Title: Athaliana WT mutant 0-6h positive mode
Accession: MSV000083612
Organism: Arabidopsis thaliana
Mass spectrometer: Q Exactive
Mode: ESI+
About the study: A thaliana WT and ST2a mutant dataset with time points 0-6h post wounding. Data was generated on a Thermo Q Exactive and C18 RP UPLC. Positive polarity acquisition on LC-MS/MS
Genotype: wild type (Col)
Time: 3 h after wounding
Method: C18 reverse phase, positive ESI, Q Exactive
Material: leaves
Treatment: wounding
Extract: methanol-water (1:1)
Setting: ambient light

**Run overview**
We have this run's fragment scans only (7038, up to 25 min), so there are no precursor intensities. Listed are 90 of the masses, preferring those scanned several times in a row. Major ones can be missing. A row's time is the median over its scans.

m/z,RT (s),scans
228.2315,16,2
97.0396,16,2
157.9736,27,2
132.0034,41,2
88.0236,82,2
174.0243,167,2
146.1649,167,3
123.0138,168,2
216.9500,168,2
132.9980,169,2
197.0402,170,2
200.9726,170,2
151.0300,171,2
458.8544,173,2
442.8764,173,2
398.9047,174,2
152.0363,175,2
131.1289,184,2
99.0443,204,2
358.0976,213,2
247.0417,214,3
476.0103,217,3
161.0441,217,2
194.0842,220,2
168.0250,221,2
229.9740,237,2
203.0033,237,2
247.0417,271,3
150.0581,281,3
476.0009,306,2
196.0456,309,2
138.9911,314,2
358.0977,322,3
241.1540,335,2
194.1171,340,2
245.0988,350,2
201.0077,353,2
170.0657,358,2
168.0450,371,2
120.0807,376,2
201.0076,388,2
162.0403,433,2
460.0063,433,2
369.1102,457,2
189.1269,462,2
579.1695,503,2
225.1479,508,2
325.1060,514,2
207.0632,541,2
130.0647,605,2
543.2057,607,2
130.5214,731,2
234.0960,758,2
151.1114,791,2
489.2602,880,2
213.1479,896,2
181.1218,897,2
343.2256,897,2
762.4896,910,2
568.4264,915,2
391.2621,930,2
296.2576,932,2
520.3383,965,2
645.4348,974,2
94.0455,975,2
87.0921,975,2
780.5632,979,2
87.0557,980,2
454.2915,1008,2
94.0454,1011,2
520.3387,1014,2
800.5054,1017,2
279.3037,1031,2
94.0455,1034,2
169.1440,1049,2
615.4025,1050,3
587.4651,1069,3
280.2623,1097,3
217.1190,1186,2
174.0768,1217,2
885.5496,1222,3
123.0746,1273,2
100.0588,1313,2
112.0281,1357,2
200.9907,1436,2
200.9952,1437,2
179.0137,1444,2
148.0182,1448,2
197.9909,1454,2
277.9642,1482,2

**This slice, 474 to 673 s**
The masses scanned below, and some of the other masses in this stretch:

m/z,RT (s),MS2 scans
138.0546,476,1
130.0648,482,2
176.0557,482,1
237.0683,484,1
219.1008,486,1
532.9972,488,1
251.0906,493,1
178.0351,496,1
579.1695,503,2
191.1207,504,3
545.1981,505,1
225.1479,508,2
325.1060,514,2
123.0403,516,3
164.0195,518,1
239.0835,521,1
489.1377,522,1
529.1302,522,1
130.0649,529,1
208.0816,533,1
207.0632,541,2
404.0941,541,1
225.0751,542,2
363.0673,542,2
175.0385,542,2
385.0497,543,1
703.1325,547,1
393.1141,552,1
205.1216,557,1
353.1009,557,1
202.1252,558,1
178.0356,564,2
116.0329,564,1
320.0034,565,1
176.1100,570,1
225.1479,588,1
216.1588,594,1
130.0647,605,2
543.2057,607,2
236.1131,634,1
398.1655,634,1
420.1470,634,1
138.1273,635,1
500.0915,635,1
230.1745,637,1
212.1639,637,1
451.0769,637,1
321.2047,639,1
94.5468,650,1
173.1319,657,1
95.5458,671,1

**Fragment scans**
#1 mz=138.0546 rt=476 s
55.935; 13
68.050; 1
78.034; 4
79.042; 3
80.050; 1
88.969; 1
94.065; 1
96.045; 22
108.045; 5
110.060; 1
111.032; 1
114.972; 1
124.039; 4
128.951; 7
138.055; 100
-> Ion formula C7H8NO2+; adduct and structure open. Confidence 1.00. Likely class: Pyridines and derivatives.
Fragment ions:
68.050 = C4H6N+ loss of C3H2O2
78.034 = C5H4N+ loss of C2H4O2
79.042 = C5H5N+•
80.050 = C5H6N+ loss of C2H2O2
96.045 = C5H6NO+ loss of C2H2O
108.045 = C6H6NO+ loss of CH2O
110.060 = C6H8NO+ loss of CO
124.039 = C6H6NO2+ loss of CH2
138.055 = precursor

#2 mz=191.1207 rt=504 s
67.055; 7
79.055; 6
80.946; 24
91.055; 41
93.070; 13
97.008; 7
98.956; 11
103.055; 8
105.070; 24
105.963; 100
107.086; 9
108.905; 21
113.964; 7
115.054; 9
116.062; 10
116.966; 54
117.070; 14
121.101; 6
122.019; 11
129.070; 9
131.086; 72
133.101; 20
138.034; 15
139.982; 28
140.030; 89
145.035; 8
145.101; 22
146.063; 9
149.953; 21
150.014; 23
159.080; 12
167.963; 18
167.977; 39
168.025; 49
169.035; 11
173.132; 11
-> Tentative composition C8H19N2OS+. Another ion of the same compound would help confirm this. Much of the strong signal is not assigned to this ion.

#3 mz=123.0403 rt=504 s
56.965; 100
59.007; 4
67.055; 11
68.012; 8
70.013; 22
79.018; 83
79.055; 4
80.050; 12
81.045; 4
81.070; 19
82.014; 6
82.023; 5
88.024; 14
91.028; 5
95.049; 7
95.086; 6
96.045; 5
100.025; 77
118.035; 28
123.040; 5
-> Small ions: 67.055 C5H7+. No formula scored well. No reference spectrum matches.

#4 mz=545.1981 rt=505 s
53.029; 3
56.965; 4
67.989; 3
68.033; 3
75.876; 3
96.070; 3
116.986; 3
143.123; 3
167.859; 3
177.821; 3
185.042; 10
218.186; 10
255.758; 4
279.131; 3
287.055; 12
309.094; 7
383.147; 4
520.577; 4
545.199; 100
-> Ion formula C26H34NaO11+; adduct and structure open.

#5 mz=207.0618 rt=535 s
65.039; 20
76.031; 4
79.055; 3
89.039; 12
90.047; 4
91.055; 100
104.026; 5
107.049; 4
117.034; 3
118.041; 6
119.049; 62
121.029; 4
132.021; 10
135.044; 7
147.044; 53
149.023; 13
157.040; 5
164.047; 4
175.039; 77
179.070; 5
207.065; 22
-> Small ions: 91.055 C7H7+, 65.039 C5H5+. Commonly read as 91.055 (benzyl or tropylium), though other structures fit. No formula scored well. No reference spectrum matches.

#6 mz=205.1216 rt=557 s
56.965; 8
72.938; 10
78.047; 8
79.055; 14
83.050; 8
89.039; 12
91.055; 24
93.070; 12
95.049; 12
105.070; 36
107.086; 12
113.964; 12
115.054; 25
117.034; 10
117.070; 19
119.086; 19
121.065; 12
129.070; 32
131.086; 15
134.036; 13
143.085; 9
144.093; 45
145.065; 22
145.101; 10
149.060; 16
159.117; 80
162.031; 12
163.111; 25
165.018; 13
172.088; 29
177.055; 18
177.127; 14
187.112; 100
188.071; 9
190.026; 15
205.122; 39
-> Ion formula C13H17O2+; adduct and structure open. Confidence 0.99.
Fragment ions:
79.055 = C6H7+
83.050 = C5H7O+
89.039 = C7H5+
91.055 = C7H7+
93.070 = C7H9+
95.049 = C6H7O+
105.070 = C8H9+
107.086 = C8H11+ loss of C5H6O2
115.054 = C9H7+ loss of C4H10O2
117.034 = C8H5O+ loss of C5H12O
117.070 = C9H9+ loss of C4H8O2
119.086 = C9H11+ loss of C4H6O2
121.065 = C8H9O+ loss of C5H8O
129.070 = C10H9+ loss of C3H8O2
131.086 = C10H11+ loss of C3H6O2
134.036 = C8H6O2+•
143.085 = C11H11+ loss of C2H6O2
144.093 = C11H12+•
145.065 = C10H9O+ loss of C3H8O
145.101 = C11H13+ loss of C2H4O2
149.060 = C9H9O2+ loss of C4H8
159.117 = C12H15+ loss of CH2O2
163.111 = C11H15O+ loss of C2H2O
172.088 = C12H12O+•
177.127 = C12H17O+ loss of CO
187.112 = C13H15O+ loss of H2O
205.122 = precursor

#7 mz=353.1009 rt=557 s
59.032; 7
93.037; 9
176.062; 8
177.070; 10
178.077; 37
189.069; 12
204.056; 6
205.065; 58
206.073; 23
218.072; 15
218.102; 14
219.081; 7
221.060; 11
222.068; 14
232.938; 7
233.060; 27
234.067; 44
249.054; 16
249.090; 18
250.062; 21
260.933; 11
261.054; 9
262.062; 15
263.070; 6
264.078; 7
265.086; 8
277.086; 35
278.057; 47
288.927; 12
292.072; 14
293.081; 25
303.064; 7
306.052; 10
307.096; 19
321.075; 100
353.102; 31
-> C20H17O6+; most likely C20H16O6 as [M+H]+. No structure assigned. Confidence 0.84.
Fragment ions:
177.070 = C14H9+
178.077 = C14H10+•
205.065 = C15H9O+
206.073 = C15H10O+•
218.072 = C16H10O+•
219.081 = C16H11O+
221.060 = C15H9O2+
222.068 = C15H10O2+•
233.060 = C16H9O2+
234.067 = C16H10O2+•
261.054 = C17H9O3+ loss of C3H8O3
265.086 = C17H13O3+ loss of C3H4O3
277.086 = C18H13O3+ loss of C2H4O3
278.057 = C17H10O4+•
293.081 = C18H13O4+ loss of C2H4O2
306.052 = C18H10O5+•
321.075 = C19H13O5+ loss of CH4O
353.102 = precursor

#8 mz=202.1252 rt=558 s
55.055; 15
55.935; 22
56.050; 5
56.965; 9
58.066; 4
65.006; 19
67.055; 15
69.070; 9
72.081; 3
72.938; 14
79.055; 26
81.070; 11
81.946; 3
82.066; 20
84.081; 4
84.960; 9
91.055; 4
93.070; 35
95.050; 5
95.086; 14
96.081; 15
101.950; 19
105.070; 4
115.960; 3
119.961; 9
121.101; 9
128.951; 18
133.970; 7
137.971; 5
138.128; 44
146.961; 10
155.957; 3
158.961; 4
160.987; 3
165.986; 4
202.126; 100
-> Tentatively 9-methanesulfinylnonanenitrile, C[S+]([O-])CCCCCCCCC#N (C10H19NOS, [M+H]+). Confidence 0.66. Likely class: Sulfoxides.
Candidates for C10H19NOS [M+H]+, with the chance of each:
9-methanesulfinylnonanenitrile, C[S+]([O-])CCCCCCCCC#N: 0.66
other: 0.34
Fragment ions:
55.055 = C4H7+
56.050 = C3H6N+
58.066 = C3H8N+
65.006 = CH5OS+
67.055 = C5H7+
69.070 = C5H9+
72.081 = C4H10N+
79.055 = C6H7+
81.070 = C6H9+
82.066 = C5H8N+
84.081 = C5H10N+
91.055 = C7H7+
93.070 = C7H9+
95.050 = C6H7O+
95.086 = C7H11+
96.081 = C6H10N+
105.070 = C8H9+
121.101 = C9H13+
138.128 = C9H16N+ loss of CH4OS
202.126 = precursor

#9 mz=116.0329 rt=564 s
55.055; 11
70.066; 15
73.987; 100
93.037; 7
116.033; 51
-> Precursor loses C3H6 to 73.987. No formula scored well. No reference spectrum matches.

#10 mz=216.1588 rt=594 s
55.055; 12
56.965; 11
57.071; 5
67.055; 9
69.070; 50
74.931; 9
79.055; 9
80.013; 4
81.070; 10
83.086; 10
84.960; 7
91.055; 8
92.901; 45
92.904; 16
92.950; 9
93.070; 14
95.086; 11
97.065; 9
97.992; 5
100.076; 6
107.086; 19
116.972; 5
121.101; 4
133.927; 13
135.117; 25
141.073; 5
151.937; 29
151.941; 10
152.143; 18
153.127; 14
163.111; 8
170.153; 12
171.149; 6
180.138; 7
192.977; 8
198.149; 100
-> C11H22NO3+; most likely C11H21NO3 as [M+H]+. No structure assigned. Confidence 0.95.
Candidates for C11H21NO3 [M+H]+, with the chance of each:
11-amino-11-oxoundecanoic acid, NC(=O)CCCCCCCCCC(=O)O (in silico): 0.12
other: 0.88
Fragment ions:
55.055 = C4H7+
57.071 = C4H9+
67.055 = C5H7+
69.070 = C5H9+
79.055 = C6H7+
80.013 = C4H2NO+
81.070 = C6H9+
83.086 = C6H11+
91.055 = C7H7+
93.070 = C7H9+
95.086 = C7H11+
97.065 = C6H9O+
100.076 = C5H10NO+
107.086 = C8H11+
121.101 = C9H13+
135.117 = C10H15+
152.143 = C10H18N+ loss of CH2O2 + H2O
153.127 = C10H17O+ loss of CH5NO2
163.111 = C11H15O+ loss of 2 H2O + NH3
180.138 = C11H18NO+ loss of 2 H2O
198.149 = C11H20NO2+ loss of H2O

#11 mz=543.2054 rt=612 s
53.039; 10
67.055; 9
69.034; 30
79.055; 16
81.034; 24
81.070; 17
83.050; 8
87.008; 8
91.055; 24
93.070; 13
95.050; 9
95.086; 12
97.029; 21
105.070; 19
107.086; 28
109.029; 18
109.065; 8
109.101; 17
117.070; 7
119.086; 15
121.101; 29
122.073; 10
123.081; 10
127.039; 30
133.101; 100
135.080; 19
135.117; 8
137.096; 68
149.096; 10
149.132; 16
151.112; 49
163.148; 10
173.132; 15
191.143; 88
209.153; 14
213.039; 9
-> C25H35O13+; most likely C25H34O13 as [M+H]+. No structure assigned. Confidence 0.86.
Candidates for C25H34O13 [M+H]+, with the chance of each:
CC1=CC(=O)CC(C)(C)C1C=CC(C)OC1OC(COC(=O)CC(=O)O)C(O)C(OC(=O)CC(=O)O)C1O (in silico): 0.11
other: 0.89
Fragment ions:
53.039 = C4H5+
67.055 = C5H7+
69.034 = C4H5O+
79.055 = C6H7+
81.034 = C5H5O+
81.070 = C6H9+
83.050 = C5H7O+
87.008 = C3H3O3+
91.055 = C7H7+
93.070 = C7H9+
95.050 = C6H7O+
95.086 = C7H11+
97.029 = C5H5O2+
105.070 = C8H9+
107.086 = C8H11+
109.029 = C6H5O2+
109.065 = C7H9O+
109.101 = C8H13+
117.070 = C9H9+
119.086 = C9H11+
121.101 = C9H13+
122.073 = C8H10O+•
123.081 = C8H11O+
127.039 = C6H7O3+
133.101 = C10H13+
135.080 = C9H11O+
135.117 = C10H15+
137.096 = C9H13O+
149.096 = C10H13O+
149.132 = C11H17+
151.112 = C10H15O+
163.148 = C12H19+
173.132 = C13H17+
191.143 = C13H19O+
209.153 = C13H21O2+
213.039 = C9H9O6+

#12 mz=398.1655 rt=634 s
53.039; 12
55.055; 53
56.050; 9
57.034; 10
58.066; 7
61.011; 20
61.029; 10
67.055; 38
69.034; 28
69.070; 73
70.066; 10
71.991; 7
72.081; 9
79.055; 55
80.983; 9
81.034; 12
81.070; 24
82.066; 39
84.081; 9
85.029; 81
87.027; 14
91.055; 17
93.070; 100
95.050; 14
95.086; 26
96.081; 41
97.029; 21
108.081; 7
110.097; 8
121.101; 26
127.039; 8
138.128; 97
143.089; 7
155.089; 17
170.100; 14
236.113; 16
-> [M+H]+ of C16H31NO6S2; a weak lead is 8-methylthiooctylglucosinolate, CSCCCCCCCCC(=NO)SC1OC(CO)C(O)C(O)C1O or something close to it. Confidence 0.62. Likely class: Organooxygen compounds.
Candidates for C16H31NO6S2 [M+H]+, with the chance of each:
8-methylthiooctylglucosinolate, CSCCCCCCCCC(=NO)SC1OC(CO)C(O)C(O)C1O: 0.16
other: 0.84
Fragment ions:
53.039 = C4H5+
55.055 = C4H7+
56.050 = C3H6N+
57.034 = C3H5O+
58.066 = C3H8N+
61.011 = C2H5S+
61.029 = C2H5O2+
67.055 = C5H7+
69.034 = C4H5O+
69.070 = C5H9+
70.066 = C4H8N+
71.991 = C2H2NS+
72.081 = C4H10N+
79.055 = C6H7+
80.983 = CH5S2+
81.034 = C5H5O+
81.070 = C6H9+
82.066 = C5H8N+
84.081 = C5H10N+
85.029 = C4H5O2+
87.027 = C4H7S+
91.055 = C7H7+
93.070 = C7H9+
95.050 = C6H7O+
95.086 = C7H11+
96.081 = C6H10N+
97.029 = C5H5O2+
108.081 = C7H10N+
110.097 = C7H12N+
121.101 = C9H13+
127.039 = C6H7O3+
138.128 = C9H16N+
143.089 = C8H15S+
155.089 = C9H15S+
170.100 = C9H16NS+

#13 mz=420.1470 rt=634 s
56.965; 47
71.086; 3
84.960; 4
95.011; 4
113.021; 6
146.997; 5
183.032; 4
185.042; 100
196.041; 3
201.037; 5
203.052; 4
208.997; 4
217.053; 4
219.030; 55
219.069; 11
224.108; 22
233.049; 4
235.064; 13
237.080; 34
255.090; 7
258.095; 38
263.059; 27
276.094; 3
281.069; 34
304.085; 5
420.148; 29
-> Appears at about the same time as scan 12, and together they fit one molecule, C16H31NO6S2, as [M+H]+ there and [M+Na]+ here. [M+Na]+ of C16H31NO6S2; probably 8-methylthiooctylglucosinolate, CSCCCCCCCCC(=NO)SC1OC(CO)C(O)C(O)C1O or a near isomer. Confidence 0.85. Likely class: Organooxygen compounds.
Candidates for C16H31NO6S2 [M+Na]+, with the chance of each:
8-methylthiooctylglucosinolate, CSCCCCCCCCC(=NO)SC1OC(CO)C(O)C(O)C1O: 0.26
other: 0.74
Fragment ions:
113.021 = C3H6NaO3+
183.032 = C5H11O5S+
219.069 = C9H15O4S+
235.064 = C9H15O5S+
237.080 = C9H17O5S+
255.090 = C9H19O6S+
263.059 = C10H15O6S+
420.148 = precursor

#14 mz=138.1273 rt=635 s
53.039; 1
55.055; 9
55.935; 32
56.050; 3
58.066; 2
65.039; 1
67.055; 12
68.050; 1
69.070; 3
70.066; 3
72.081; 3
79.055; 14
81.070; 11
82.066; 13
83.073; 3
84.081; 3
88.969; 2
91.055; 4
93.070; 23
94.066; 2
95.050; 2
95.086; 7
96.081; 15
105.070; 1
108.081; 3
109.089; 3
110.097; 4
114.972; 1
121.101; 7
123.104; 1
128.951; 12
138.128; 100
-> Ion formula C9H16N+; adduct and structure open. May be an in-source fragment. Confidence 0.98.
Fragment ions:
55.055 = C4H7+ loss of C5H9N
56.050 = C3H6N+ loss of C6H10
58.066 = C3H8N+ loss of C6H8
65.039 = C5H5+ loss of C4H11N
67.055 = C5H7+ loss of C4H9N
69.070 = C5H9+ loss of C4H7N
70.066 = C4H8N+ loss of C5H8
72.081 = C4H10N+ loss of C5H6
79.055 = C6H7+ loss of C3H9N
81.070 = C6H9+ loss of C3H7N
82.066 = C5H8N+ loss of C4H8
84.081 = C5H10N+ loss of C4H6
93.070 = C7H9+ loss of C2H7N
94.066 = C6H8N+ loss of C3H8
95.086 = C7H11+ loss of C2H5N
96.081 = C6H10N+ loss of C3H6
108.081 = C7H10N+ loss of C2H6
110.097 = C7H12N+ loss of C2H4
121.101 = C9H13+ loss of NH3
138.128 = precursor

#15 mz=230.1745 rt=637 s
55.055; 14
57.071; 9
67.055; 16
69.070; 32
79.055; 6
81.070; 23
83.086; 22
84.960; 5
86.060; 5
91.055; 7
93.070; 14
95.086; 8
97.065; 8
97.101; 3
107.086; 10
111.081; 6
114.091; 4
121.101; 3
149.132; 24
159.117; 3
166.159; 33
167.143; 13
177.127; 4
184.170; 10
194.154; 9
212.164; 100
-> Level 3: related to the [M+H]+ ion of Dodecanedioic acid, O=C(O)CCCCCCCCCCC(=O)O, with +HN -O (-0.9840 Da). 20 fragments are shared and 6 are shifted. That gives C12H23NO3 ([M+H]+). Treat the relationship as a lead only.
Fragment ions:
55.055 = C4H7+
57.071 = C4H9+
67.055 = C5H7+
69.070 = C5H9+
79.055 = C6H7+
81.070 = C6H9+
83.086 = C6H11+
91.055 = C7H7+
93.070 = C7H9+
95.086 = C7H11+
97.065 = C6H9O+
97.101 = C7H13+
107.086 = C8H11+
111.081 = C7H11O+
114.091 = C6H12NO+
121.101 = C9H13+
149.132 = C11H17+
159.117 = C12H15+
166.159 = C11H20N+ loss of CH2O2 + H2O
167.143 = C11H19O+ loss of CH5NO2
177.127 = C12H17O+ loss of 2 H2O + NH3
184.170 = C11H22NO+ loss of CH2O2
194.154 = C12H20NO+ loss of 2 H2O
212.164 = C12H22NO2+ loss of H2O

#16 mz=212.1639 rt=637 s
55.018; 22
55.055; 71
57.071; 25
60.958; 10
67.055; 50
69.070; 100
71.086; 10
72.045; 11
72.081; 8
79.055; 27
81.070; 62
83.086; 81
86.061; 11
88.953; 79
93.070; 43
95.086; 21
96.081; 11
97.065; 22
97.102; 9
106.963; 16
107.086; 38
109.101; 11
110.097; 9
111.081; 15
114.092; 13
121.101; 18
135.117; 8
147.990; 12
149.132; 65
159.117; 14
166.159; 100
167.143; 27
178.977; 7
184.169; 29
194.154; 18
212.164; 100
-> Appears at about the same time as scan 15, and the two masses fit one molecule, C12H23NO3, as [M+H]+ there and [M+H-H2O]+ here. That would make the ion C12H22NO2+.
Fragment ions:
55.018 = C3H3O+
55.055 = C4H7+
57.071 = C4H9+
67.055 = C5H7+
69.070 = C5H9+
71.086 = C5H11+
72.045 = C3H6NO+
72.081 = C4H10N+
79.055 = C6H7+
81.070 = C6H9+
83.086 = C6H11+
86.061 = C4H8NO+
93.070 = C7H9+
95.086 = C7H11+
96.081 = C6H10N+
97.065 = C6H9O+
97.102 = C7H13+
107.086 = C8H11+
109.101 = C8H13+
110.097 = C7H12N+
111.081 = C7H11O+
114.092 = C6H12NO+ loss of C6H10O
121.101 = C9H13+ loss of C3H9NO2
135.117 = C10H15+ loss of C2H7NO2
149.132 = C11H17+ loss of CH5NO2
159.117 = C12H15+ loss of 2 H2O + NH3
166.159 = C11H20N+ loss of CH2O2
167.143 = C11H19O+ loss of CH3NO
184.169 = C11H22NO+ loss of CO
194.154 = C12H20NO+ loss of H2O
212.164 = precursor

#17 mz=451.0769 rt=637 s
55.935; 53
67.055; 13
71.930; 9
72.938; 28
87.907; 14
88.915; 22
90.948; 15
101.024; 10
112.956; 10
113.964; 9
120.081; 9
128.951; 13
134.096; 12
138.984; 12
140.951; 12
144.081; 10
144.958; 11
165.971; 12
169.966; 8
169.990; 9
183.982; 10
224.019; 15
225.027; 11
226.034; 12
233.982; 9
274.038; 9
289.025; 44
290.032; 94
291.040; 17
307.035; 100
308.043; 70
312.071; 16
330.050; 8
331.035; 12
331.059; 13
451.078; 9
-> Likely iron adduct ion: FeC15H25NO11+. Confidence 0.73.

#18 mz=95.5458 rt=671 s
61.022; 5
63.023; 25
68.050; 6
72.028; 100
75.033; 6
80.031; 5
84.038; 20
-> No formula scored well. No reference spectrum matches.

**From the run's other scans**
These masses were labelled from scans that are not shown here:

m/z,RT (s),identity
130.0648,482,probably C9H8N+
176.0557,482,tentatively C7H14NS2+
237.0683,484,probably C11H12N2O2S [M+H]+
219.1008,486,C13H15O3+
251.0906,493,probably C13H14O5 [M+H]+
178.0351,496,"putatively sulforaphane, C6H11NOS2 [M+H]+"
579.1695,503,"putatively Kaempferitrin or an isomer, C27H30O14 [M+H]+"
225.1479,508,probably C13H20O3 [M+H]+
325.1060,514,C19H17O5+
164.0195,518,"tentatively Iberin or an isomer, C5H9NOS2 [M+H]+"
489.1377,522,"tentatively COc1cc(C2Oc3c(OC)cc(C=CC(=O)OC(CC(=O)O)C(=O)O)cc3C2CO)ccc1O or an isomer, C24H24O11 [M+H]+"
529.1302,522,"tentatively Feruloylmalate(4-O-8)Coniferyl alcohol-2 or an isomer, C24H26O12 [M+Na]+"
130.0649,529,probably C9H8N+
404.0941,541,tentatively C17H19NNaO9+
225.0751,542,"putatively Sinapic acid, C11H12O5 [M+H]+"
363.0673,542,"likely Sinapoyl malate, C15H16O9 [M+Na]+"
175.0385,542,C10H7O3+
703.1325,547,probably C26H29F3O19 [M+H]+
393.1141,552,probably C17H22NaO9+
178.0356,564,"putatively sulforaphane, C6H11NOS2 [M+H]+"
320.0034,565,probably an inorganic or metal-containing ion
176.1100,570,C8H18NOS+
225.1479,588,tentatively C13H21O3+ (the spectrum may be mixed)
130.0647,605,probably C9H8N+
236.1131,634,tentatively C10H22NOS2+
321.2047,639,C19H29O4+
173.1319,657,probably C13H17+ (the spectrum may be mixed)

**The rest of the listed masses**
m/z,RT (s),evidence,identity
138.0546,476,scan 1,C7H8NO2+
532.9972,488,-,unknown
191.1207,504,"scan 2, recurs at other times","tentatively C8H19N2OS+ (the spectrum may be mixed) (perhaps background, or a peak's tail)"
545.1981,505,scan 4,probably C26H34NaO11+
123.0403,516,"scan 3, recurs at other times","unknown (perhaps background, or a peak's tail)"
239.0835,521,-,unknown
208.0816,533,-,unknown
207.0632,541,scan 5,unknown
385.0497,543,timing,probably [M+2Na-H]+ of the molecule that gives 363.0673 (likely Sinapoyl malate)
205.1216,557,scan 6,C13H17O2+
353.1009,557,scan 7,probably C20H16O6 [M+H]+
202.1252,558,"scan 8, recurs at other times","tentatively 9-methanesulfinylnonanenitrile, C10H19NOS [M+H]+ (perhaps background, or a peak's tail)"
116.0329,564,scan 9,unknown
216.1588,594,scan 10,probably C11H21NO3 [M+H]+
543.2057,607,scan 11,probably C25H34O13 [M+H]+
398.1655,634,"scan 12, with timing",probably [M+H]+ of the molecule that gives 420.1470 (likely 8-methylthiooctylglucosinolate or an isomer)
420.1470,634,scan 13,"likely 8-methylthiooctylglucosinolate or an isomer, C16H31NO6S2 [M+Na]+"
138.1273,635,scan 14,C9H16N+
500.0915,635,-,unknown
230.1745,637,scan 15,probably C12H23NO3 [M+H]+
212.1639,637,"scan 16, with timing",probably [M+H-H2O]+ of the molecule that gives 230.1745 (C12H23NO3)
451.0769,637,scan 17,probably an iron adduct ion
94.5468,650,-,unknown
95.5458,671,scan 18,unknown

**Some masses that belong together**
- At 542 s, 2 masses probably come from one molecule, likely Sinapoyl malate (C15H16O9): 363.0673 [M+Na]+ and 385.0497 [M+2Na-H]+.
- At 634 s, 2 masses probably come from one molecule, likely 8-methylthiooctylglucosinolate or an isomer (C16H31NO6S2): 420.1470 [M+Na]+ and 398.1655 [M+H]+.
- At 637 s, 2 masses probably come from one molecule, C12H23NO3: 230.1745 [M+H]+ and 212.1639 [M+H-H2O]+.